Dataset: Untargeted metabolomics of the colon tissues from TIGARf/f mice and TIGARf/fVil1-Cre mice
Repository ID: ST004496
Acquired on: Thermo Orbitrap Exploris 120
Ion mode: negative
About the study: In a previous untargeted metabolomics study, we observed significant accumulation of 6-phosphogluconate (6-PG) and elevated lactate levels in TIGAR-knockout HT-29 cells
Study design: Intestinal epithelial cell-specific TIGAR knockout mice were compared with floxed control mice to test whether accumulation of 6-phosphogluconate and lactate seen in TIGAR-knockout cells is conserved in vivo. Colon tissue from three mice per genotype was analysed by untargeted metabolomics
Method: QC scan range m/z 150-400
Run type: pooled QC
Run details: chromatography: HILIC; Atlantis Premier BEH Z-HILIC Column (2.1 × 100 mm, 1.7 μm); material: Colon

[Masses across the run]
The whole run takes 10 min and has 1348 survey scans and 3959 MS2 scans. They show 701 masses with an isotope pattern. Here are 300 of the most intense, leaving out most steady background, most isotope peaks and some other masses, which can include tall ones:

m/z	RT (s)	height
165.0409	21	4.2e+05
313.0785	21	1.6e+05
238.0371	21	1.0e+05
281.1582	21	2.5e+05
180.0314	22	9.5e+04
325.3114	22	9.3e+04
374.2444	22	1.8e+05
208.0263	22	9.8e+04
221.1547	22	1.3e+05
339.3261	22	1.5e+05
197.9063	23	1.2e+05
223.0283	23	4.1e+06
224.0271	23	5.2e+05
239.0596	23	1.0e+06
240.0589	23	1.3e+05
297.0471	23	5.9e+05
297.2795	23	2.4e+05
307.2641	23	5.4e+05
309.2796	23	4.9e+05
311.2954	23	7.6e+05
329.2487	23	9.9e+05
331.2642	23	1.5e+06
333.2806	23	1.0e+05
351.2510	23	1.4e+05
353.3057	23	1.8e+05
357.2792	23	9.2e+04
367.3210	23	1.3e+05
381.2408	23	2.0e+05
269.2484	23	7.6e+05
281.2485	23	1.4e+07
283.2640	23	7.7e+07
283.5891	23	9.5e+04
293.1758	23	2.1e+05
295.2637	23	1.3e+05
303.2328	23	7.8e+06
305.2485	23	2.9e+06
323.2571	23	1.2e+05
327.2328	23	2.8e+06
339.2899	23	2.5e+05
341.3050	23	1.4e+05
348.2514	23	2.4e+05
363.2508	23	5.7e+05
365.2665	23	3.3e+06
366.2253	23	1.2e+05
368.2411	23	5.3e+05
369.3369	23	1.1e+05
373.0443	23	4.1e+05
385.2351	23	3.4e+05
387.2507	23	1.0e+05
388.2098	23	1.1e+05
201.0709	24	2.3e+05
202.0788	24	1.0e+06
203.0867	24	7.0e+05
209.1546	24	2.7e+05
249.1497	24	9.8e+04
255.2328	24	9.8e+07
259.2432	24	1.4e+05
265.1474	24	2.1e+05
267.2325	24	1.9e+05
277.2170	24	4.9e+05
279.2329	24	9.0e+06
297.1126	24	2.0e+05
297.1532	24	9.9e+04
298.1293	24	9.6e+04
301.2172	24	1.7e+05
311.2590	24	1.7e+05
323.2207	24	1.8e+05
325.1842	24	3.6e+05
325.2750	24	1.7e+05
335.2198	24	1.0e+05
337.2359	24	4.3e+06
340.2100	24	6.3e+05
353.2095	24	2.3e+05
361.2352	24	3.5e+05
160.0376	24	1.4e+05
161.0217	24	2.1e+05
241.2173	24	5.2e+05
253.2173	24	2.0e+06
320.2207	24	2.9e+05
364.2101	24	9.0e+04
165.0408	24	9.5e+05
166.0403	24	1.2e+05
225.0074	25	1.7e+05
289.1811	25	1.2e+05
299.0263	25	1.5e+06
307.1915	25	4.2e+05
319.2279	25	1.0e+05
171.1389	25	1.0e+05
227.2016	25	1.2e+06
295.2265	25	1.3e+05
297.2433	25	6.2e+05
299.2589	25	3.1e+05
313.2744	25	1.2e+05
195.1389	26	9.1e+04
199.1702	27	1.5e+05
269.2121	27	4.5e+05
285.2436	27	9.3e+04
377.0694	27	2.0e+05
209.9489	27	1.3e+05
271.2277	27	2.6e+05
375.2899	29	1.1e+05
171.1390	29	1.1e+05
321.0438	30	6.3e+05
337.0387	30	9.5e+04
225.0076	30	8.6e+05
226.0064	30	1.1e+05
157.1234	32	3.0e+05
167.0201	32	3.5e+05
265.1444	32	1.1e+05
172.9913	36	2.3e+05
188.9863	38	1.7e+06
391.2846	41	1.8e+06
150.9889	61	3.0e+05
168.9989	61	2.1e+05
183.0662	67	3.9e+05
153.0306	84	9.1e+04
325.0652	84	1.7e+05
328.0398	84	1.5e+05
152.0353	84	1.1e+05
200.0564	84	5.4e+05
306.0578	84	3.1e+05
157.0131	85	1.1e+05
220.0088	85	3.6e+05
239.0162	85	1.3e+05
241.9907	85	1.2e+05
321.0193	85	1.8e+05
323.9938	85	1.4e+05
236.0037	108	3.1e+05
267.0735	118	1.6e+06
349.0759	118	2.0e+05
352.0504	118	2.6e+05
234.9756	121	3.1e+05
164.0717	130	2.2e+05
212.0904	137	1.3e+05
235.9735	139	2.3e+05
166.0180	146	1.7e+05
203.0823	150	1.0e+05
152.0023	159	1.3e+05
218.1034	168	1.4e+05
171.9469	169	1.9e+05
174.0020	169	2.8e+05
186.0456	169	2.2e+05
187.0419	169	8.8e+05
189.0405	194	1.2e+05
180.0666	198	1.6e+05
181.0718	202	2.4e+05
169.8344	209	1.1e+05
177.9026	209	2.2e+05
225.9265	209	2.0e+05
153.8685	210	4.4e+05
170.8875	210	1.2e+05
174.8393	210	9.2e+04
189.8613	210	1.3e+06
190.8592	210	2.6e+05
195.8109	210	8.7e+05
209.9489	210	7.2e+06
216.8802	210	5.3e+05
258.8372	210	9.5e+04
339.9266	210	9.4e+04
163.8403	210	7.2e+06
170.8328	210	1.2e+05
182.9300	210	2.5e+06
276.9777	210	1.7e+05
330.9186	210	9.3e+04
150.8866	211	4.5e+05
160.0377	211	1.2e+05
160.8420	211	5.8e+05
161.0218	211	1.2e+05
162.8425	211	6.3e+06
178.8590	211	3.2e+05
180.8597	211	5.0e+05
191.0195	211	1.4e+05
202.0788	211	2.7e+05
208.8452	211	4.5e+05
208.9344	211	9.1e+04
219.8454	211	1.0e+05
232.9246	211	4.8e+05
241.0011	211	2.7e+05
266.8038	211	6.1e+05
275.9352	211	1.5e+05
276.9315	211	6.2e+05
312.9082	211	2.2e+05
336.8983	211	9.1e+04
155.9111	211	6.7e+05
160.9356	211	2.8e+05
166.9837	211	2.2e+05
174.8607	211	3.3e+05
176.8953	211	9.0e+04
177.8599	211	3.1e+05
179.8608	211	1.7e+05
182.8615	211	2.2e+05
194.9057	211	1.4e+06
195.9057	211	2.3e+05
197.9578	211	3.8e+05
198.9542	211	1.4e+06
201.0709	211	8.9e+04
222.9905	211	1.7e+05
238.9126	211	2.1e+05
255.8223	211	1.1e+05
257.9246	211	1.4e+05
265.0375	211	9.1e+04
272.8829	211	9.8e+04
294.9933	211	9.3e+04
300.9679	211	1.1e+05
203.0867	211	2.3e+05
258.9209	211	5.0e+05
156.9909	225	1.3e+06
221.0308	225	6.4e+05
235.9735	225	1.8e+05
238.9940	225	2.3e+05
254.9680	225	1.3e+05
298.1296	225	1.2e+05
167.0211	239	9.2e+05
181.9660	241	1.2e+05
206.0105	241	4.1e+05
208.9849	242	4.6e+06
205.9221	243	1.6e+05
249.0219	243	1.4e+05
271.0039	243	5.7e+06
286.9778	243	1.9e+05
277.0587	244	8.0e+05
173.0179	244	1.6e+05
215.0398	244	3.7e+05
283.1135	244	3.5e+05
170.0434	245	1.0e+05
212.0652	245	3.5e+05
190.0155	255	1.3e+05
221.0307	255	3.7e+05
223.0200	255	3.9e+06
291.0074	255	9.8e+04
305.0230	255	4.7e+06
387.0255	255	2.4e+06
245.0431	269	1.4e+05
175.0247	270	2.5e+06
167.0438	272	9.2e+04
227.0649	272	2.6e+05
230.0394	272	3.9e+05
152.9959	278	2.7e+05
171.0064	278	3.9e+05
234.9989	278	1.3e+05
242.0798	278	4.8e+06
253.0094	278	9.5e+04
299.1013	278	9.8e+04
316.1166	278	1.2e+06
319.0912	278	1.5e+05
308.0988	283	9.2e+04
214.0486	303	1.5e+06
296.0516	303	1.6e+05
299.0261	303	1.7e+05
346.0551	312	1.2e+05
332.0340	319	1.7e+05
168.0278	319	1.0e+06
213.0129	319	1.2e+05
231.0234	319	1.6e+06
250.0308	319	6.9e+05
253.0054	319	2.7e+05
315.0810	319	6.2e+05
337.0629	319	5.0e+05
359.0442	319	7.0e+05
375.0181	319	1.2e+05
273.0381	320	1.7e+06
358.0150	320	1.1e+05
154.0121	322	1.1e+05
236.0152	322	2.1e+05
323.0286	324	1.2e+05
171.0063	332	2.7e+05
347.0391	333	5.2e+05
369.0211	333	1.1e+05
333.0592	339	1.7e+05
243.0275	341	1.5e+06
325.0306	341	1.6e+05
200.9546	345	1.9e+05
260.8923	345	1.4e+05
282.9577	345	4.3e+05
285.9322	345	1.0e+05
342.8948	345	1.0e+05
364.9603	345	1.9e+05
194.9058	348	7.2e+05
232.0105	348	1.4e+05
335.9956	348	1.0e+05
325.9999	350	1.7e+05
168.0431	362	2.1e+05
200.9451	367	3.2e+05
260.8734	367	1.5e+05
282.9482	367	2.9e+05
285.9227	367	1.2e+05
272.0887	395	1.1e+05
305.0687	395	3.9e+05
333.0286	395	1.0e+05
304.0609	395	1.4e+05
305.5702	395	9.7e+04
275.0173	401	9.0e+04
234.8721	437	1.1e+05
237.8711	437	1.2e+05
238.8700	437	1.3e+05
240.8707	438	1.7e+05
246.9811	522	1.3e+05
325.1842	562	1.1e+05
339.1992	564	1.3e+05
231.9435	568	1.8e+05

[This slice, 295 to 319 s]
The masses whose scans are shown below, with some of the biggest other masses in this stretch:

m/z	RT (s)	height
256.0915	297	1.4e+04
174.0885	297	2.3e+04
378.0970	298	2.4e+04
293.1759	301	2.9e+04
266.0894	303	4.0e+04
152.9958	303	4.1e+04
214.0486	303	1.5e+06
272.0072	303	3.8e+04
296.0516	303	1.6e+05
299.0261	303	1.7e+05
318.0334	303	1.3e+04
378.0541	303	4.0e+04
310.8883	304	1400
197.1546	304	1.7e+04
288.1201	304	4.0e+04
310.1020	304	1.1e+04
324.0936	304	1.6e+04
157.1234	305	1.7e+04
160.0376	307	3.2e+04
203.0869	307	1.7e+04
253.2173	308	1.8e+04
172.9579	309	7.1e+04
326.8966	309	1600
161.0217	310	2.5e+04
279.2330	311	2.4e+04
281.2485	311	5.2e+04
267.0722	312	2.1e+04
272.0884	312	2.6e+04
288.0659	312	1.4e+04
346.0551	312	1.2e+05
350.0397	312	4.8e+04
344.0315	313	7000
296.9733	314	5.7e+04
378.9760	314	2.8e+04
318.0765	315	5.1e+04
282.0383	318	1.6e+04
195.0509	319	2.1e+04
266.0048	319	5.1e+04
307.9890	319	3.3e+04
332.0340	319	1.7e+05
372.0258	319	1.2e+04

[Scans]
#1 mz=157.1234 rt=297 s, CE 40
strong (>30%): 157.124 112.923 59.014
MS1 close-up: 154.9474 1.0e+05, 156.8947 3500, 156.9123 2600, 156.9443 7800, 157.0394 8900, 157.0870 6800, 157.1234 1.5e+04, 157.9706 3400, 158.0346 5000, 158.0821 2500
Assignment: C9H17O2-; most likely C9H18O2 as [M-H]-. No structure assigned. (p = 0.98).
Peaks: 157.124 precursor | 59.014 C2H3O2-
Structure candidates for C9H18O2 [M-H]-, most likely first: 4% 3-ethyl-3,4-dimethylpentanoic acid, CCC(C)(CC(=O)O)C(C)C | 4% 3,5,5-trimethyl-hexanoic acid, CC(CC(=O)O)CC(C)(C)C | 4% Heptyl acetate, CCCCCCCOC(C)=O | 88% not listed

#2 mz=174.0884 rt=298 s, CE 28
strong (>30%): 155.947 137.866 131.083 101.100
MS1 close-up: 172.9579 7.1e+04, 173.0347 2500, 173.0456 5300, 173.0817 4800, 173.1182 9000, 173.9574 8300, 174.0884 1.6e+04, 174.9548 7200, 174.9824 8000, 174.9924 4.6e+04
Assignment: C6H12N3O3-; most likely C6H13N3O3 as [M-H]-. No structure assigned. Some main peaks are unassigned, so the spectrum may be mixed.

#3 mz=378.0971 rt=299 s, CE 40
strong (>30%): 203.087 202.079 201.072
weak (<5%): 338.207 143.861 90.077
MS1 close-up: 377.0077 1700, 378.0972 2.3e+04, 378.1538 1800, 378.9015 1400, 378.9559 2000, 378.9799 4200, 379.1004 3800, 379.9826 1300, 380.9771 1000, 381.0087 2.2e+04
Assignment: Formula candidates: C21H16NO6-, score 0.24. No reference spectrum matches.

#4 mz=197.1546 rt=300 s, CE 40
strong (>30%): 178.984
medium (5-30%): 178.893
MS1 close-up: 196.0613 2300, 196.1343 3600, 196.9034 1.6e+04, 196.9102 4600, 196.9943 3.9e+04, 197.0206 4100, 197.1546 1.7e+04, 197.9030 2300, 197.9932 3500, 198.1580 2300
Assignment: Ion formula probably C12H21O2-. Some main peaks are unassigned, so the spectrum may be mixed. The spectrum may be mixed.

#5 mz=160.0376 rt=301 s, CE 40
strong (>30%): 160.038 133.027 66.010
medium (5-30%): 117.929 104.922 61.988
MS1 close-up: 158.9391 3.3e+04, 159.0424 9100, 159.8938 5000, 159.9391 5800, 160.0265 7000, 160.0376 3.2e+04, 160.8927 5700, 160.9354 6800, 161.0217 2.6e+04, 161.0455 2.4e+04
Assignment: Composition C5H2N7-; not identified further. (p = 1.00)

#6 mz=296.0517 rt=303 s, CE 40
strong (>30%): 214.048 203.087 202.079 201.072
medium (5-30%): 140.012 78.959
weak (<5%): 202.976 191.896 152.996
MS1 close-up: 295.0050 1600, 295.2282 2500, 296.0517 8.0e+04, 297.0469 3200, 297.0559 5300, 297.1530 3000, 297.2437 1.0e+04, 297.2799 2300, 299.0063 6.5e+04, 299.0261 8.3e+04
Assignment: Formula candidates: C13H15NO3PS-, score 0.13. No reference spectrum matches.

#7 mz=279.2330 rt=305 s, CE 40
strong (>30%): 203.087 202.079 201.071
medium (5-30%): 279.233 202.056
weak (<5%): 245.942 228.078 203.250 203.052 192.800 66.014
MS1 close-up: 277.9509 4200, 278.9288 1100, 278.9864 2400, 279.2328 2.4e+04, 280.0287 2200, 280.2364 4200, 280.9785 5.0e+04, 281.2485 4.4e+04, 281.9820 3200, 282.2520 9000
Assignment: Ion formula probably C18H31O2-. Some main peaks are unassigned, so the spectrum may be mixed.

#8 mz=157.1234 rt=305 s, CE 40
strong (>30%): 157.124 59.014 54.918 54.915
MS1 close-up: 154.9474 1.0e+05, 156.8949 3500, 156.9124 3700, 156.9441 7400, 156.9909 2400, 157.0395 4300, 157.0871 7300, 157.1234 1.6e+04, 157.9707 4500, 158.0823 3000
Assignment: C9H17O2-; most likely C9H18O2 as [M-H]-. No structure assigned. The spectrum may be mixed.

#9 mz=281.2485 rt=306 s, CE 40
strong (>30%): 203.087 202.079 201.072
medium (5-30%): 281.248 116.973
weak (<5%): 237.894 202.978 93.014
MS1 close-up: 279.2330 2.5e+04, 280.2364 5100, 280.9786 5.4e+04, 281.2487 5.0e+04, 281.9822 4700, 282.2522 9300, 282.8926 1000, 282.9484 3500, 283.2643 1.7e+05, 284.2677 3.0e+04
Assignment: Composition C18H33O2-; not identified further. Some main peaks are unassigned, so the spectrum may be mixed. The spectrum may be mixed.

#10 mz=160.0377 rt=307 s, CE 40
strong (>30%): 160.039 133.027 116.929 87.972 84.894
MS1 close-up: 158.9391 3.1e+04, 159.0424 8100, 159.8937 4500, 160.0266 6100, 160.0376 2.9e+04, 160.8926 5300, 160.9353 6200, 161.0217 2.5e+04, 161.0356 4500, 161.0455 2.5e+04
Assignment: Composition C5H2N7-; not identified further. A better scan would help confirm this.

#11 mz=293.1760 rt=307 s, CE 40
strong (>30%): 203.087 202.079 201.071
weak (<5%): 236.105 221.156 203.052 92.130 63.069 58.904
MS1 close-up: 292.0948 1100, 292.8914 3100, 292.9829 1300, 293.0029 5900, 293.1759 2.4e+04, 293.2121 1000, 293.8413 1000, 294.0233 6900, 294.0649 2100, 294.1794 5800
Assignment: Ion formula probably C17H25O4-. Some main peaks are unassigned, so the spectrum may be mixed.

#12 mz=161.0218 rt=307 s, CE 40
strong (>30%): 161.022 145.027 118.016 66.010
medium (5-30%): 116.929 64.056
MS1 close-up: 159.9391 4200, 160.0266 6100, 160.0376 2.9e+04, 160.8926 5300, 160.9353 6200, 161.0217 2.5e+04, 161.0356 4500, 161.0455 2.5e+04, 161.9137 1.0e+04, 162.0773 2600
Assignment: C5HN6O-; most likely C5H2N6O as [M-H]-. No structure assigned. (p = 0.76) The spectrum may be mixed.

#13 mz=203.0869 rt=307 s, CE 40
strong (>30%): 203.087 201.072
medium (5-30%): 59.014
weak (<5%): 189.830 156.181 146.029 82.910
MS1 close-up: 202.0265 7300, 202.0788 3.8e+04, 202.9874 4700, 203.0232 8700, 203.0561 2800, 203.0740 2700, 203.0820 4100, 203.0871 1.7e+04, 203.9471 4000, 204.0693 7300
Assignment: Formula candidates: C16H11-, score 0.67. Top candidate: [M-H]- of C16H12. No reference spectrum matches. The spectrum may be mixed.

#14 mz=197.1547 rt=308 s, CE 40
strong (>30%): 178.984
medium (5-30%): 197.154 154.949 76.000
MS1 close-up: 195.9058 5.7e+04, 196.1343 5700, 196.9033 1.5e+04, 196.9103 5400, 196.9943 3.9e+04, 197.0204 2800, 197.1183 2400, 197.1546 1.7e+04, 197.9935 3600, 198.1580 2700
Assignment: Ion formula probably C12H21O2-. Some main peaks are unassigned, so the spectrum may be mixed. The spectrum may be mixed.

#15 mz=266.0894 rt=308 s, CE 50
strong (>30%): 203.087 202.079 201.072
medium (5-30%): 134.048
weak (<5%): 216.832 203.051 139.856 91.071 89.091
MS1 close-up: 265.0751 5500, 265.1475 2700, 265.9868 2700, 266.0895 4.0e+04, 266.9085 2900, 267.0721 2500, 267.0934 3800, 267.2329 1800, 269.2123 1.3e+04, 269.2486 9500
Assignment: Ion formula probably C10H12N5O4-. Some main peaks are unassigned, so the spectrum may be mixed.

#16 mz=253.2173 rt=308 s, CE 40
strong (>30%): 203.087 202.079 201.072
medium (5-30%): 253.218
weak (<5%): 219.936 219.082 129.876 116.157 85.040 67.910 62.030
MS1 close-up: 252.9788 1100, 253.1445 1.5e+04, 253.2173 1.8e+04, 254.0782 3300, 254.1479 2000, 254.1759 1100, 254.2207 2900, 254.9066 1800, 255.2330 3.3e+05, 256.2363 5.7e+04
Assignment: C16H29O2-; most likely C16H30O2 as [M-H]-. No structure assigned. Some main peaks are unassigned, so the spectrum may be mixed. The spectrum may be mixed.

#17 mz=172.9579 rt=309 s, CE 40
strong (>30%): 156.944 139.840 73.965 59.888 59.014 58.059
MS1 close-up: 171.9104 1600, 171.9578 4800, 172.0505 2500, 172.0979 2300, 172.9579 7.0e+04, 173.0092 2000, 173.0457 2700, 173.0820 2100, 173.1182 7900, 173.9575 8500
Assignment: Likely inorganic or metal-containing ion. (p = 0.65)

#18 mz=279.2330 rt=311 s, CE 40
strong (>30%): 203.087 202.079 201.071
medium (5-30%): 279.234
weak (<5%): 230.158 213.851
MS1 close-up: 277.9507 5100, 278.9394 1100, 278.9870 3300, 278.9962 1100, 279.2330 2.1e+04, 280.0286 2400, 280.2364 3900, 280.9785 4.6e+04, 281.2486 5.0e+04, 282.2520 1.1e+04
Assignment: Ion formula probably C18H31O2-. Some main peaks are unassigned, so the spectrum may be mixed.

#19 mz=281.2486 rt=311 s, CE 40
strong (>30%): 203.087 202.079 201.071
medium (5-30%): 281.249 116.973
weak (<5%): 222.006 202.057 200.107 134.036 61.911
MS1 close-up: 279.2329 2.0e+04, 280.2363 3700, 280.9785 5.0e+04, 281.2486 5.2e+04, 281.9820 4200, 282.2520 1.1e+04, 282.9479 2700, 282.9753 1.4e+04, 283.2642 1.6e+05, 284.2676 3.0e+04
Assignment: Composition C18H33O2-; not identified further. Some main peaks are unassigned, so the spectrum may be mixed.

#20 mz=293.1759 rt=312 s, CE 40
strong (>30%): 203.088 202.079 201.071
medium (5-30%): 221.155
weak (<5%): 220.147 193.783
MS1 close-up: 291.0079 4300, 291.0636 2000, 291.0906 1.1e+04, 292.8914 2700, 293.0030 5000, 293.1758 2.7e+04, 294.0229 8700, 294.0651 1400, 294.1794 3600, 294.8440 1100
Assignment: Ion formula probably C17H25O4-. Some main peaks are unassigned, so the spectrum may be mixed.

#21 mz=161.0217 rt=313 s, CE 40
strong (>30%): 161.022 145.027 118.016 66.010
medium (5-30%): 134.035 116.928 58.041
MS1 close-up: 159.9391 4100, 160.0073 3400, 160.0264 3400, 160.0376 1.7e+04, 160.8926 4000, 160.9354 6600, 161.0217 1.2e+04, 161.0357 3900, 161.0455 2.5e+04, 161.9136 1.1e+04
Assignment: Ion formula probably C5HN6O-. The spectrum may be mixed.

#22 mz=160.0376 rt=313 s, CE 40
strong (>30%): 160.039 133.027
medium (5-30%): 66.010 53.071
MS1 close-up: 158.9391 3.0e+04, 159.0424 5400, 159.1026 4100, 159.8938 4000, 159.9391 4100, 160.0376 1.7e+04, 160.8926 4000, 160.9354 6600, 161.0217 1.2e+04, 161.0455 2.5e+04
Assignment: C5H2N7-; most likely C5H3N7 as [M-H]-. No structure assigned. (p = 0.88) The spectrum may be mixed.
Structure candidates for C5H3N7 [M-H]-, most likely first: 28% N#Cc1nnc2ncnn2c1N | 6% 8-diazopurin-6-amine, [N-]=[N+]=C1N=c2ncnc(N)c2=N1 | 5% [4-(cyanoamino)triazin-5-yl]cyanamide, N#CNc1cnnnc1NC#N | 5% c1nc2nncn2c2n[nH]nc12 | 56% not listed

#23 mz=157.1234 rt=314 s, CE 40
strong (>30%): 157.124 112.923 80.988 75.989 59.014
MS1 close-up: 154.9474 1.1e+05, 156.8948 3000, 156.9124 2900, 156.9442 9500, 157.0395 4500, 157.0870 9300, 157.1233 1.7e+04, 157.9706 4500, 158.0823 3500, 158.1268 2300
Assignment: C9H17O2-; most likely C9H18O2 as [M-H]-. No structure assigned. The spectrum may be mixed.

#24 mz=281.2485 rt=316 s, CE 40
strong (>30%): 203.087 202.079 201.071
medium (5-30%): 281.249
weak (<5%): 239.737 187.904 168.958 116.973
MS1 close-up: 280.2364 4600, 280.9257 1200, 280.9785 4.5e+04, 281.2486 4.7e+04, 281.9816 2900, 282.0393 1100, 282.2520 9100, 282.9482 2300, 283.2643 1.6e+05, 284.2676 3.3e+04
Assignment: Composition C18H33O2-; not identified further. Some main peaks are unassigned, so the spectrum may be mixed. The spectrum may be mixed.

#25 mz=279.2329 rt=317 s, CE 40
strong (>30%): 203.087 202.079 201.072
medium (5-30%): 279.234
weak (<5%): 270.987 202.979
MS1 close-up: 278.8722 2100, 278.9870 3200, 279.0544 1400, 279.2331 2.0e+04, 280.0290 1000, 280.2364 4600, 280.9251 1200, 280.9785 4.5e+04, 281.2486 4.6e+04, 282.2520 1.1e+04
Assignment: Ion formula probably C18H31O2-. Some main peaks are unassigned, so the spectrum may be mixed.

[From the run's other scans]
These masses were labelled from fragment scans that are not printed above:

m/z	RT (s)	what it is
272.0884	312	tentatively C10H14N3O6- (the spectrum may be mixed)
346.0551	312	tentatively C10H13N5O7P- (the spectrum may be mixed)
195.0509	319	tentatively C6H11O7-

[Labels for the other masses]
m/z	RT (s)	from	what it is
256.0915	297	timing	probably [M-H+CH3COONa]- of the molecule that gives 174.0885 (C6H13N3O3)
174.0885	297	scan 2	probably C6H13N3O3 [M-H]- (the spectrum may be mixed)
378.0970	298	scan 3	unknown
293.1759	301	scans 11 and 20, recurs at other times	tentatively C17H25O4- (the spectrum may be mixed) (perhaps background, or a peak's tail)
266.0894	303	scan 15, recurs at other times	tentatively C10H12N5O4- (the spectrum may be mixed) (perhaps background, or a peak's tail)
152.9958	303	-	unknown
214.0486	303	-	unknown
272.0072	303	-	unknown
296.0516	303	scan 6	unknown
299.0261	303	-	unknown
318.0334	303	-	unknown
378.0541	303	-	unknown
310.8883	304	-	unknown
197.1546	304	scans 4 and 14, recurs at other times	tentatively C12H21O2- (the spectrum may be mixed) (perhaps background, or a peak's tail)
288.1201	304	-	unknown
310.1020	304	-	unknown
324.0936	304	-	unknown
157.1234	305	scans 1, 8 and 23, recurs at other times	probably C9H18O2 [M-H]- (perhaps background, or a peak's tail)
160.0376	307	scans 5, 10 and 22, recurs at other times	probably C5H3N7 [M-H]- (the spectrum may be mixed) (perhaps background, or a peak's tail)
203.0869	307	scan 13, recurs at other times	unknown (perhaps background, or a peak's tail)
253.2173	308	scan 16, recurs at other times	probably C16H30O2 [M-H]- (the spectrum may be mixed) (perhaps background, or a peak's tail)
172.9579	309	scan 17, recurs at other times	probably an inorganic or metal-containing ion (perhaps background, or a peak's tail)
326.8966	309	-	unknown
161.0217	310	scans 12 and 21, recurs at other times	probably C5H2N6O [M-H]- (the spectrum may be mixed) (perhaps background, or a peak's tail)
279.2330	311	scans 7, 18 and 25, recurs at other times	tentatively C18H31O2- (the spectrum may be mixed) (perhaps background, or a peak's tail)
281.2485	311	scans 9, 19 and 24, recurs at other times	probably C18H33O2- (the spectrum may be mixed) (perhaps background, or a peak's tail)
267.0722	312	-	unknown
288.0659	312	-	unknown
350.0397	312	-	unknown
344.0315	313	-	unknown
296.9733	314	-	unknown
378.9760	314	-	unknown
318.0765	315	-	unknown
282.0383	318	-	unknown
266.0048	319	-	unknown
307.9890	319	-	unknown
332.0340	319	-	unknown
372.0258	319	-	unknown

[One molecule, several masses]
- At 297 s, 2 masses probably come from one molecule, C6H13N3O3: 174.0885 [M-H]- and 256.0915 [M-H+CH3COONa]-.